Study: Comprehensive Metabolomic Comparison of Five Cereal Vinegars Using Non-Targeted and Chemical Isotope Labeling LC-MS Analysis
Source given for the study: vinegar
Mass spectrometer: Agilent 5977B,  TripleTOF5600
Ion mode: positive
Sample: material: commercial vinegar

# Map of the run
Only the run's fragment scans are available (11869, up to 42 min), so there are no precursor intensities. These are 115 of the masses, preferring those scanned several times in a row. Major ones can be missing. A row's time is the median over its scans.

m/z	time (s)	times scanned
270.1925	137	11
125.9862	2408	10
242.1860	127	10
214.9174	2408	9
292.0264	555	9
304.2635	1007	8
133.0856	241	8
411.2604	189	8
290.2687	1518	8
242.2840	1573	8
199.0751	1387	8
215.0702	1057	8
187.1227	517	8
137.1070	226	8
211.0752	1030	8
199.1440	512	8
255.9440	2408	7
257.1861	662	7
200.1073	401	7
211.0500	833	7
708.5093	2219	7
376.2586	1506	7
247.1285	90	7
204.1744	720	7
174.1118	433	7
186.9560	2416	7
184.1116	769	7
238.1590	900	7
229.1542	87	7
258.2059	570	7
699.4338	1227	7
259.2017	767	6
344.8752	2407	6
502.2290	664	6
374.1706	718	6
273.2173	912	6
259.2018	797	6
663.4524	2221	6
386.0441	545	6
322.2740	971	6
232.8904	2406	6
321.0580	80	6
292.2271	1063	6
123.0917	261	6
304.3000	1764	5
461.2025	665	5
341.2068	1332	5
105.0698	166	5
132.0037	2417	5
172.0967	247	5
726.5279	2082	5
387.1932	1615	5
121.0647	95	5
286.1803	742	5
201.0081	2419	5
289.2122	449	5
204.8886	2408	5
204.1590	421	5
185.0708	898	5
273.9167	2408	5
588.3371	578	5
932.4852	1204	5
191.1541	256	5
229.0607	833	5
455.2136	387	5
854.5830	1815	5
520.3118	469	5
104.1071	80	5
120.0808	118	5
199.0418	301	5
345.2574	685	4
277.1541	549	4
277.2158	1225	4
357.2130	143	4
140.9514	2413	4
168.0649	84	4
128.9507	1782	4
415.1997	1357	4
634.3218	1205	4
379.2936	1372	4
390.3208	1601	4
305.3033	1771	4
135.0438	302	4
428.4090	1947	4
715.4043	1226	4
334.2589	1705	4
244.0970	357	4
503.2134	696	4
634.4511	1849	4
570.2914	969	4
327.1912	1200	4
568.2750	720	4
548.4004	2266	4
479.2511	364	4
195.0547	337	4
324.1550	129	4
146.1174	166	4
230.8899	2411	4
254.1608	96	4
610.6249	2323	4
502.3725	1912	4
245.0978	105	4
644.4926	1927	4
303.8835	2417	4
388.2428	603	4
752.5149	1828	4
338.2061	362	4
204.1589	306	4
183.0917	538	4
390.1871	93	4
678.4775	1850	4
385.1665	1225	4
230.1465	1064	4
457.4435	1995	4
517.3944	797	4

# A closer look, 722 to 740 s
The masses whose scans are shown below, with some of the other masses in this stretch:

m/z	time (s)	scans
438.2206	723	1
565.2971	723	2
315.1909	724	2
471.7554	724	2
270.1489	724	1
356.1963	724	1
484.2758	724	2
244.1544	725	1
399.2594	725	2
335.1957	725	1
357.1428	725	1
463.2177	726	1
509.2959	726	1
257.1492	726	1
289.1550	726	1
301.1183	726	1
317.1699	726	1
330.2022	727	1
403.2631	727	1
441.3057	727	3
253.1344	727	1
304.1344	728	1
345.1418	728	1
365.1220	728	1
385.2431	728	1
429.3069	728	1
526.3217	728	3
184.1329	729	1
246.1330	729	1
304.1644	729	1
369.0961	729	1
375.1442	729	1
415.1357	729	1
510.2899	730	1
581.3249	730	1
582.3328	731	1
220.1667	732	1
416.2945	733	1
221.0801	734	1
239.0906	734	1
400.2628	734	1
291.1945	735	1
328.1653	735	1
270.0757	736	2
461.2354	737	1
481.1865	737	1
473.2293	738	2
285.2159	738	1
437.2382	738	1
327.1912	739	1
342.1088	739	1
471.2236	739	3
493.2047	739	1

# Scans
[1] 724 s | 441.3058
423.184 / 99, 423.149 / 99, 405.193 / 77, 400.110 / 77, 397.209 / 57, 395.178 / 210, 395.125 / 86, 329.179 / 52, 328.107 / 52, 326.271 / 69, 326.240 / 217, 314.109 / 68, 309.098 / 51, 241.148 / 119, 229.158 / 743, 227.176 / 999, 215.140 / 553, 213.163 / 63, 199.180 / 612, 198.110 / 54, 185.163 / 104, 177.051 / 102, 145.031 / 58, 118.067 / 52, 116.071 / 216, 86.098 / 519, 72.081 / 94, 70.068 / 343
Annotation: C22H41N4O5+; most likely C22H40N4O5 as [M+H]+. No structure assigned. Estimated probability 0.95.
Annotated peaks: 72.081 = C4H10N+; 116.071 = C5H10NO2+; 177.051 = C5H9N2O5+; 198.110 = C5H16N3O5+; 199.180 = C11H23N2O+; 213.163 = C16H21+; 215.140 = C10H19N2O3+; 227.176 = C12H23N2O2+; 326.271 = C19H36NO3+

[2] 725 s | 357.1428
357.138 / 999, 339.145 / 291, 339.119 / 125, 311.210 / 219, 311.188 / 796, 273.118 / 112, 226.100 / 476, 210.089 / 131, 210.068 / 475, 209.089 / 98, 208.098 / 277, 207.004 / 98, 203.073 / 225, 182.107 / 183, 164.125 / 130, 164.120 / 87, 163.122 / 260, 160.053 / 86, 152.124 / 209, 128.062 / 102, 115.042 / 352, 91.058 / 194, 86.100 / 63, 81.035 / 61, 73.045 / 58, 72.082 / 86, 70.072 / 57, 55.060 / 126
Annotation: The ion is C19H21N2O5+. Another ion of the same compound would help confirm this. Estimated probability 0.94.
Annotated peaks: 72.082 = C4H10N+; 163.122 = C10H15N2+; 208.098 = C11H14NO3+

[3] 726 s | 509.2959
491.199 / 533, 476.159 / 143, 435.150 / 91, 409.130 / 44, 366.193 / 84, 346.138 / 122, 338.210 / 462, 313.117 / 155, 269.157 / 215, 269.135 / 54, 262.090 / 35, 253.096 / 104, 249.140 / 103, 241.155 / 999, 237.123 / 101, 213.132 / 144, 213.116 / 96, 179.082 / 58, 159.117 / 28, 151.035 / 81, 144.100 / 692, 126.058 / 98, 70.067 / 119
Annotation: Ion formula probably C23H42N4NaO7+. Another ion of the same compound would help confirm this. Estimated probability 0.51.
Annotated peaks: 151.035 = C3H7N2O5+; 179.082 = C9H11N2O2+; 213.132 = C7H18N4NaO2+; 249.140 = C17H17N2+; 269.157 = C10H22N4NaO3+; 366.193 = C19H28NO6+

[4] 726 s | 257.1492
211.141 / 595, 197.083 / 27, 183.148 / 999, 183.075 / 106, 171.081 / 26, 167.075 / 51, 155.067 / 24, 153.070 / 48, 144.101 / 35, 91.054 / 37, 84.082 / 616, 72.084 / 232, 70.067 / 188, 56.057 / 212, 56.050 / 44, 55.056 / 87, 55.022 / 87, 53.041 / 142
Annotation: C12H21N2O4+; most likely C12H20N2O4 as [M+H]+. No structure assigned. Estimated probability 0.96. Likely class: Carboxylic acids and derivatives.
Annotated peaks: 56.050 = C3H6N+; 84.082 = C5H10N+; 183.075 = C8H11N2O3+; 183.148 = C10H19N2O+

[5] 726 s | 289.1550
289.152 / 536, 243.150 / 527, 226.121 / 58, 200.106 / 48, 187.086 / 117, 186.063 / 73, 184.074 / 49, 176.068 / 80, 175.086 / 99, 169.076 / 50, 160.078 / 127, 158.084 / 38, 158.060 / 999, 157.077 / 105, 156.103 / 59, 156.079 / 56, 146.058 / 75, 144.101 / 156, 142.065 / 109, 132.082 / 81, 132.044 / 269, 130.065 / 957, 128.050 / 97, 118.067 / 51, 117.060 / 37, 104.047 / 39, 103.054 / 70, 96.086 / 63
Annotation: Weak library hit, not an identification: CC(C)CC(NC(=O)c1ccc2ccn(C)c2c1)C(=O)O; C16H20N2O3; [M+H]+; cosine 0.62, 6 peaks. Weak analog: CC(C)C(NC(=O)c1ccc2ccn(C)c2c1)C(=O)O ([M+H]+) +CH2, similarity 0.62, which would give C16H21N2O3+. Candidate ion formulas, none certain: C16H21N2O3+, score 0.87. If right, neutral C16H20N2O3, [M+H]+. If C16H21N2O3+: fragments: 243.150 C15H19N2O+, 200.106 C13H14NO+, 187.086 C11H11N2O+, 175.086 C10H11N2O+, 169.076 C11H9N2+, 158.060 C10H8NO+, 157.077 C10H9N2+, 144.101 C7H14NO2+, 142.065 C10H8N+, 132.082 C9H10N+, 132.044 C8H6NO+, 130.065 C9H8N+, 128.050 C9H6N+, 103.054 C8H7+. Mass differences fit CH2O2 to 243.150.

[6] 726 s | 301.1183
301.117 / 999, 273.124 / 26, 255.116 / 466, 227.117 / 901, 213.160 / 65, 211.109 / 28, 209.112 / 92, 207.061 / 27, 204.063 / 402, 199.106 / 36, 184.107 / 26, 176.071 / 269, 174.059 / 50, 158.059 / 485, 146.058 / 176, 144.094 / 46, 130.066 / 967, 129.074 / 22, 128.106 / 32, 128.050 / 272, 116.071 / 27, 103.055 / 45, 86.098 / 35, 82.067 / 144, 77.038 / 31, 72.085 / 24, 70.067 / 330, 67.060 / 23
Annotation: C16H17N2O4+; most likely C16H16N2O4 as [M+H]+. No structure assigned. Estimated probability 0.95.
Annotated peaks: 103.055 = C8H7+; 128.050 = C9H6N+; 130.066 = C9H8N+; 158.059 = C10H8NO+; 176.071 = C10H10NO2+; 227.117 = C14H15N2O+; 301.117 = C16H17N2O4+ precursor

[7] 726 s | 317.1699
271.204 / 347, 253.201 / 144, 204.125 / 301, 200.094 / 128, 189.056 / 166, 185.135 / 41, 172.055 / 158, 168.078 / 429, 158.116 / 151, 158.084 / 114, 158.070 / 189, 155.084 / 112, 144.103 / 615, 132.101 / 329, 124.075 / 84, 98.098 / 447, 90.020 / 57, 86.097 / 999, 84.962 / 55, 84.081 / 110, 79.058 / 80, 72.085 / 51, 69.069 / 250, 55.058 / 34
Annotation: Candidate ion formulas, none certain: C14H25N2O6+, score 0.28. By mass alone: 144.103 C7H14NO2+, 98.098 C6H12N+, 86.097 C5H12N+, 84.081 C5H10N+, 69.069 C5H9+. Commonly read as 86.097 (leucine or isoleucine immonium), though other structures fit.

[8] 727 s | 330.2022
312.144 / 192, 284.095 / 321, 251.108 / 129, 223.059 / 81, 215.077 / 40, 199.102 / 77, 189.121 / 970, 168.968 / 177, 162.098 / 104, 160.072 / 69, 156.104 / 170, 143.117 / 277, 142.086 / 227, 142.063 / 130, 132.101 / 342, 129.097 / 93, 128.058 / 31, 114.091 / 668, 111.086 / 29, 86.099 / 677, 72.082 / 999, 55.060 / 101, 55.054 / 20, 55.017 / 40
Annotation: Ion formula probably C15H28N3O5+.

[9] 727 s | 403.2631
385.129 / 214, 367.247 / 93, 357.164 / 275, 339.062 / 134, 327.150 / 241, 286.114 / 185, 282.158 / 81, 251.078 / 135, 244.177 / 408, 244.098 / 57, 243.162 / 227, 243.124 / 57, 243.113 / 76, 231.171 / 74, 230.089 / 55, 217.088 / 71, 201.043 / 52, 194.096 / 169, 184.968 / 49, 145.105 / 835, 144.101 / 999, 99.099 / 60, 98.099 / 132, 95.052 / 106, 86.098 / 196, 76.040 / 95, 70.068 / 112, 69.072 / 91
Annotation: By mass alone: 86.098 C5H12N+, 76.040 C2H6NO2+. Commonly read as 86.098 (leucine or isoleucine immonium), though other structures fit.

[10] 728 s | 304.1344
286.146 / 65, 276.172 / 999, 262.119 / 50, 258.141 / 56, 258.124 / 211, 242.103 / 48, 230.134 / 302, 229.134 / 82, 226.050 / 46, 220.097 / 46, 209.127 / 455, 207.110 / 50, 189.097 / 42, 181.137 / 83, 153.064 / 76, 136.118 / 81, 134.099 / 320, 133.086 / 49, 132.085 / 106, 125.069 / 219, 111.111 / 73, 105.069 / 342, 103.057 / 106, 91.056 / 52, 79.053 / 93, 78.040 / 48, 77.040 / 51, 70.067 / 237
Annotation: Mass differences fit C2H2O3 to 230.134. By mass alone: 77.040 C6H5+.

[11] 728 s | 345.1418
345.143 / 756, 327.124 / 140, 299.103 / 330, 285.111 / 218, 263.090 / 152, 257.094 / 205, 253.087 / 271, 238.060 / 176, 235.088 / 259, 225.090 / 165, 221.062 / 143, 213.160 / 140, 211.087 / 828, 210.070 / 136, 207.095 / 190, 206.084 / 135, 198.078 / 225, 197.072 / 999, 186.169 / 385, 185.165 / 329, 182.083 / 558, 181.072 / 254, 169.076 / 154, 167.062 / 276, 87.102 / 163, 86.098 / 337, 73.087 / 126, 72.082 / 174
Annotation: By mass alone: 86.098 C5H12N+, 72.082 C4H10N+. Commonly read as 86.098 (leucine or isoleucine immonium), though other structures fit.

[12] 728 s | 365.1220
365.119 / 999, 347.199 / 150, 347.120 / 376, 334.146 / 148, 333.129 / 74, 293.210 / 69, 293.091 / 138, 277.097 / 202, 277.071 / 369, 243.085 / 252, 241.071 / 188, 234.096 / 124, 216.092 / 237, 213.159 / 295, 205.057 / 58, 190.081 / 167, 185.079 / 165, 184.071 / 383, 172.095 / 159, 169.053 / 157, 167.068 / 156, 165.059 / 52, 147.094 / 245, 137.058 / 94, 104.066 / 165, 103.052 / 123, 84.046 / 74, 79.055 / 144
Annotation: By mass alone: 79.055 C6H7+.

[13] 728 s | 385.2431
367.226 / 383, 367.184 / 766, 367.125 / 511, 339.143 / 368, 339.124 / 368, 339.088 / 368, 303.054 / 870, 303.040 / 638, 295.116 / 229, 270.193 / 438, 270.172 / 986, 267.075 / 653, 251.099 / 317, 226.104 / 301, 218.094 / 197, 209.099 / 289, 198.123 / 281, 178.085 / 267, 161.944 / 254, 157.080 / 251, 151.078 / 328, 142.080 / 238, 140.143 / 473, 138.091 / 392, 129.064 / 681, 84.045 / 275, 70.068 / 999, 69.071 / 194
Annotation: By mass alone: 140.143 C9H18N+, 84.045 C4H6NO+, 69.071 C5H9+. Commonly read as 84.045 (glutamate or glutamine fragment), though other structures fit.

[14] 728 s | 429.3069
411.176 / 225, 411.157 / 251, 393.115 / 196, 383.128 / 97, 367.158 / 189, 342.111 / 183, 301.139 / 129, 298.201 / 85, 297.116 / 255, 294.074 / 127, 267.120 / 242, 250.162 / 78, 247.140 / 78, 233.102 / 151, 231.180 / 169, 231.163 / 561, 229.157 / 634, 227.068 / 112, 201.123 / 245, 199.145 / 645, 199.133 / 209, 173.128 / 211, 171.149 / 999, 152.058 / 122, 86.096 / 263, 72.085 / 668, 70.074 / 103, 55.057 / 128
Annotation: By mass alone: 86.096 C5H12N+. Commonly read as 86.096 (leucine or isoleucine immonium), though other structures fit.

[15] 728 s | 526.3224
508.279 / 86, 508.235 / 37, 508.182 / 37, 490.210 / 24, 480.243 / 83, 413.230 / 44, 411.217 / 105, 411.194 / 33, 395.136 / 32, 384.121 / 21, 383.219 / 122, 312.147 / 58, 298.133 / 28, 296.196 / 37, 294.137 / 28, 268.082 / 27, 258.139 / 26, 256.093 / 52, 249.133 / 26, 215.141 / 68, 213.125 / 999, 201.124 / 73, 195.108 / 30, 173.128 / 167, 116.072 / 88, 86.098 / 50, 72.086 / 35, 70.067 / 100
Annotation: C25H44N5O7+; most likely C25H43N5O7 as [M+H]+. No structure assigned. Estimated probability 0.79.
Ranked candidates for C25H43N5O7 [M+H]+: CCC(C)C(NC(=O)C(CO)NC(=O)C(N)CC(C)C)C(=O)N1CCCC1C(=O)N1CCCC1C(=O)O (0.29); something else (0.71)
Annotated peaks: 86.098 = C5H12N+; 173.128 = C8H17N2O2+; 201.124 = C9H17N2O3+; 213.125 = C10H17N2O3+; 256.093 = C10H14N3O5+; 312.147 = C15H22NO6+; 413.230 = C20H33N2O7+

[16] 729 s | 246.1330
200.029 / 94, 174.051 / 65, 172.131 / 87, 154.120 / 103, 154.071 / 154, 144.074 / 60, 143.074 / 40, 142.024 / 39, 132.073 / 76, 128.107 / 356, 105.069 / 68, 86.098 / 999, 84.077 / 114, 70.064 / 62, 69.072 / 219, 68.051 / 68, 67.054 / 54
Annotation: Candidate ion formulas, none certain: C11H20NO5+, score 0.50. If right, neutral C11H19NO5, [M+H]+. If C11H20NO5+: fragments: 154.071 C4H12NO5+, 128.107 C7H14NO+, 105.069 C8H9+, 86.098 C5H12N+, 70.064 C4H8N+, 68.051 C4H6N+, 67.054 C5H7+.

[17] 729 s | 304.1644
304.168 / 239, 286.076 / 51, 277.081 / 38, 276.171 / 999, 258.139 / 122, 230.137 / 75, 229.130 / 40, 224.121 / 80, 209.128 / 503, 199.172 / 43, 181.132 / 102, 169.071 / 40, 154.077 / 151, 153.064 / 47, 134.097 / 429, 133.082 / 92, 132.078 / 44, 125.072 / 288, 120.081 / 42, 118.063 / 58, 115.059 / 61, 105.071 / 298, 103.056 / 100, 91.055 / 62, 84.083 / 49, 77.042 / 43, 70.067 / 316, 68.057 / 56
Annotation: C16H22N3O3+; most likely C16H21N3O3 as [M+H]+. No structure assigned. Estimated probability 0.87.
Annotated peaks: 91.055 = C7H7+; 105.071 = C8H9+; 120.081 = C8H10N+; 125.072 = C6H9N2O+; 132.078 = C4H10N3O2+; 134.097 = C9H12N+; 181.132 = C10H17N2O+; 209.128 = C11H17N2O2+; 276.171 = C15H22N3O2+; 304.168 = C16H22N3O3+ precursor

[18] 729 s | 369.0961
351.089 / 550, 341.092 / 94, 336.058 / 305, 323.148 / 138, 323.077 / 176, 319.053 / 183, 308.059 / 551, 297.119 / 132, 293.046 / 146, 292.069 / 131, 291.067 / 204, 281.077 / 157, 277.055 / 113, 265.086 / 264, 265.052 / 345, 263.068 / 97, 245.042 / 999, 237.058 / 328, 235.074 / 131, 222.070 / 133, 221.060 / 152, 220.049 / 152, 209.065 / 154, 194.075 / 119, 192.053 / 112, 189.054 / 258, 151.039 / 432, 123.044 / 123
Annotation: The ion is C20H17O7+.

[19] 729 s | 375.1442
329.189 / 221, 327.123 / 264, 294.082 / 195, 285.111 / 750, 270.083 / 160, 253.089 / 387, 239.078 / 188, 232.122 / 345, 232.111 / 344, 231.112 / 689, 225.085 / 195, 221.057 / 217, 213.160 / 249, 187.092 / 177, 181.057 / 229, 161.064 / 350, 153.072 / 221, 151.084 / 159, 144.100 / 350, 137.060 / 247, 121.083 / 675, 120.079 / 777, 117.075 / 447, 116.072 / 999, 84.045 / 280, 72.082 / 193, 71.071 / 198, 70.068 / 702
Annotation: By mass alone: 84.045 C4H6NO+, 72.082 C4H10N+. Commonly read as 84.045 (glutamate or glutamine fragment), though other structures fit.

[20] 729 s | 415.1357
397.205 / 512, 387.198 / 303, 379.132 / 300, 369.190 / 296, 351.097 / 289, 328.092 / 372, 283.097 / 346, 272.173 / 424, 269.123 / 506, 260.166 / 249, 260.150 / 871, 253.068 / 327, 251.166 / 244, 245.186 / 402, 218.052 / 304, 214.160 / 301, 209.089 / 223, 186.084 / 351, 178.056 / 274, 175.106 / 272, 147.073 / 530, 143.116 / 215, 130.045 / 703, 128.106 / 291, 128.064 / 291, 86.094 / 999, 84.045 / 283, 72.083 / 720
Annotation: By mass alone: 84.045 C4H6NO+. Commonly read as 84.045 (glutamate or glutamine fragment), though other structures fit.

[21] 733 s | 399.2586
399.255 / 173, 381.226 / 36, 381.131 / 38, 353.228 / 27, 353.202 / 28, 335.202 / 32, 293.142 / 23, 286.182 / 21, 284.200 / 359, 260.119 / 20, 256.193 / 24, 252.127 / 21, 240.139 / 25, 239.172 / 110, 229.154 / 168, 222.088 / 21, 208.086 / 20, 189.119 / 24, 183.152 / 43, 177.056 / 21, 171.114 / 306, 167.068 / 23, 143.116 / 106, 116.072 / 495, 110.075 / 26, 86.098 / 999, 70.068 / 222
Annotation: [M+H]+ of C19H34N4O5; a weak lead is Ile-Gly-Leu-Pro, CCC(C)C(N)C(=O)NCC(=O)NC(CC(C)C)C(=O)N1CCCC1C(=O)O or something close to it. Estimated probability 0.52.
Annotated peaks: 86.098 = C5H12N+; 116.072 = C5H10NO2+; 229.154 = C11H21N2O3+; 239.172 = C8H23N4O4+

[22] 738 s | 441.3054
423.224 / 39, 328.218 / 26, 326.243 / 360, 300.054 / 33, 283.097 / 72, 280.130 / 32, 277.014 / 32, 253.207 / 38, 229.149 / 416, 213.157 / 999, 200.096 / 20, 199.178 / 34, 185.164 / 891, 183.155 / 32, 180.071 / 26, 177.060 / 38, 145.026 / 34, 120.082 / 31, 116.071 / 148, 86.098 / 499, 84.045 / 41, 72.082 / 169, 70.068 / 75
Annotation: Ion formula probably C22H41N4O5+. This scan alone may not settle the call.

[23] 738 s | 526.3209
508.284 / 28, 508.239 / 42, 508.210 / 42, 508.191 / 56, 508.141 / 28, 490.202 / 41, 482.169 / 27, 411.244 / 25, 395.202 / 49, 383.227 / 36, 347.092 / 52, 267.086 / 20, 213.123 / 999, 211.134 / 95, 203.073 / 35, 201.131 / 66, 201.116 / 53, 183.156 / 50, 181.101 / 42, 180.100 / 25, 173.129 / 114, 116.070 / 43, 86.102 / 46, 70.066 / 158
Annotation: Ion formula probably C25H44N5O7+. This scan alone may not settle the call. Estimated probability 0.72.
Ranked candidates for C25H43N5O7 [M+H]+: CCC(C)C(NC(=O)C(CO)NC(=O)C(N)CC(C)C)C(=O)N1CCCC1C(=O)N1CCCC1C(=O)O (0.18); something else (0.82)
Annotated peaks: 70.066 = C4H8N+; 173.129 = C8H17N2O2+; 181.101 = C14H13+; 211.134 = C12H19O3+; 213.123 = C10H17N2O3+

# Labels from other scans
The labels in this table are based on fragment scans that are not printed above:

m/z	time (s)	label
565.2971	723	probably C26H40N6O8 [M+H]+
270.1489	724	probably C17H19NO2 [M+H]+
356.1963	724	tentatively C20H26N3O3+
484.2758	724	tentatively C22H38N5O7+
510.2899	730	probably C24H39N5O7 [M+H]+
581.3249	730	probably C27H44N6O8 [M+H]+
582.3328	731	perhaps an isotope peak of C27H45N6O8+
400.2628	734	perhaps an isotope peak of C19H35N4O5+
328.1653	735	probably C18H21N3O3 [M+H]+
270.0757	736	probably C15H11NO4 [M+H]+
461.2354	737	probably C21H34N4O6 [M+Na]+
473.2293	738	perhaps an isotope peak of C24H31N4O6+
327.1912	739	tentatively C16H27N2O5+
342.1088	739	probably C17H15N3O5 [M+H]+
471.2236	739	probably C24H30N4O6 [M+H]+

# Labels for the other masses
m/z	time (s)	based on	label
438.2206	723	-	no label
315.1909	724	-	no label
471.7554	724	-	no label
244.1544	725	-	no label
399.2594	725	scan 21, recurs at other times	tentatively Ile-Gly-Leu-Pro or an isomer, C19H34N4O5 [M+H]+ (perhaps background, or a peak's tail)
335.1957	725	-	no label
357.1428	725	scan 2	probably C19H21N2O5+
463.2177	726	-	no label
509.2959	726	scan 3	tentatively C23H42N4NaO7+
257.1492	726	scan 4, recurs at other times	probably C12H20N2O4 [M+H]+ (perhaps background, or a peak's tail)
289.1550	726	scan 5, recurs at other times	no label (perhaps background, or a peak's tail)
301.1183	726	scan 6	probably C16H16N2O4 [M+H]+
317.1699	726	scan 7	no label
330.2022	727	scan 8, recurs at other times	tentatively C15H28N3O5+ (perhaps background, or a peak's tail)
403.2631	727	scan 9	no label
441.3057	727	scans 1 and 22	probably C22H40N4O5 [M+H]+
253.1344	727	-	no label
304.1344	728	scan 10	no label
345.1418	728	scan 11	no label
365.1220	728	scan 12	no label
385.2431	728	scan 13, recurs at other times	no label (perhaps background, or a peak's tail)
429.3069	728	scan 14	no label
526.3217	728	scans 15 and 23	probably C25H43N5O7 [M+H]+
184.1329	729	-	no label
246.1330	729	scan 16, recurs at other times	no label (perhaps background, or a peak's tail)
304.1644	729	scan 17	probably C16H21N3O3 [M+H]+
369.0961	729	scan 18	probably C20H17O7+
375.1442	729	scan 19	no label
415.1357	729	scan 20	no label
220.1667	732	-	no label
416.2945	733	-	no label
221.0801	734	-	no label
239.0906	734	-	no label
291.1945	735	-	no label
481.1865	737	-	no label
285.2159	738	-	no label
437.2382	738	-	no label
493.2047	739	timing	probably [M+Na]+ of the molecule that gives 471.2236 (C24H30N4O6)

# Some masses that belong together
- At 739 s, 2 masses probably come from one molecule, C24H30N4O6: 471.2236 [M+H]+ and 493.2047 [M+Na]+.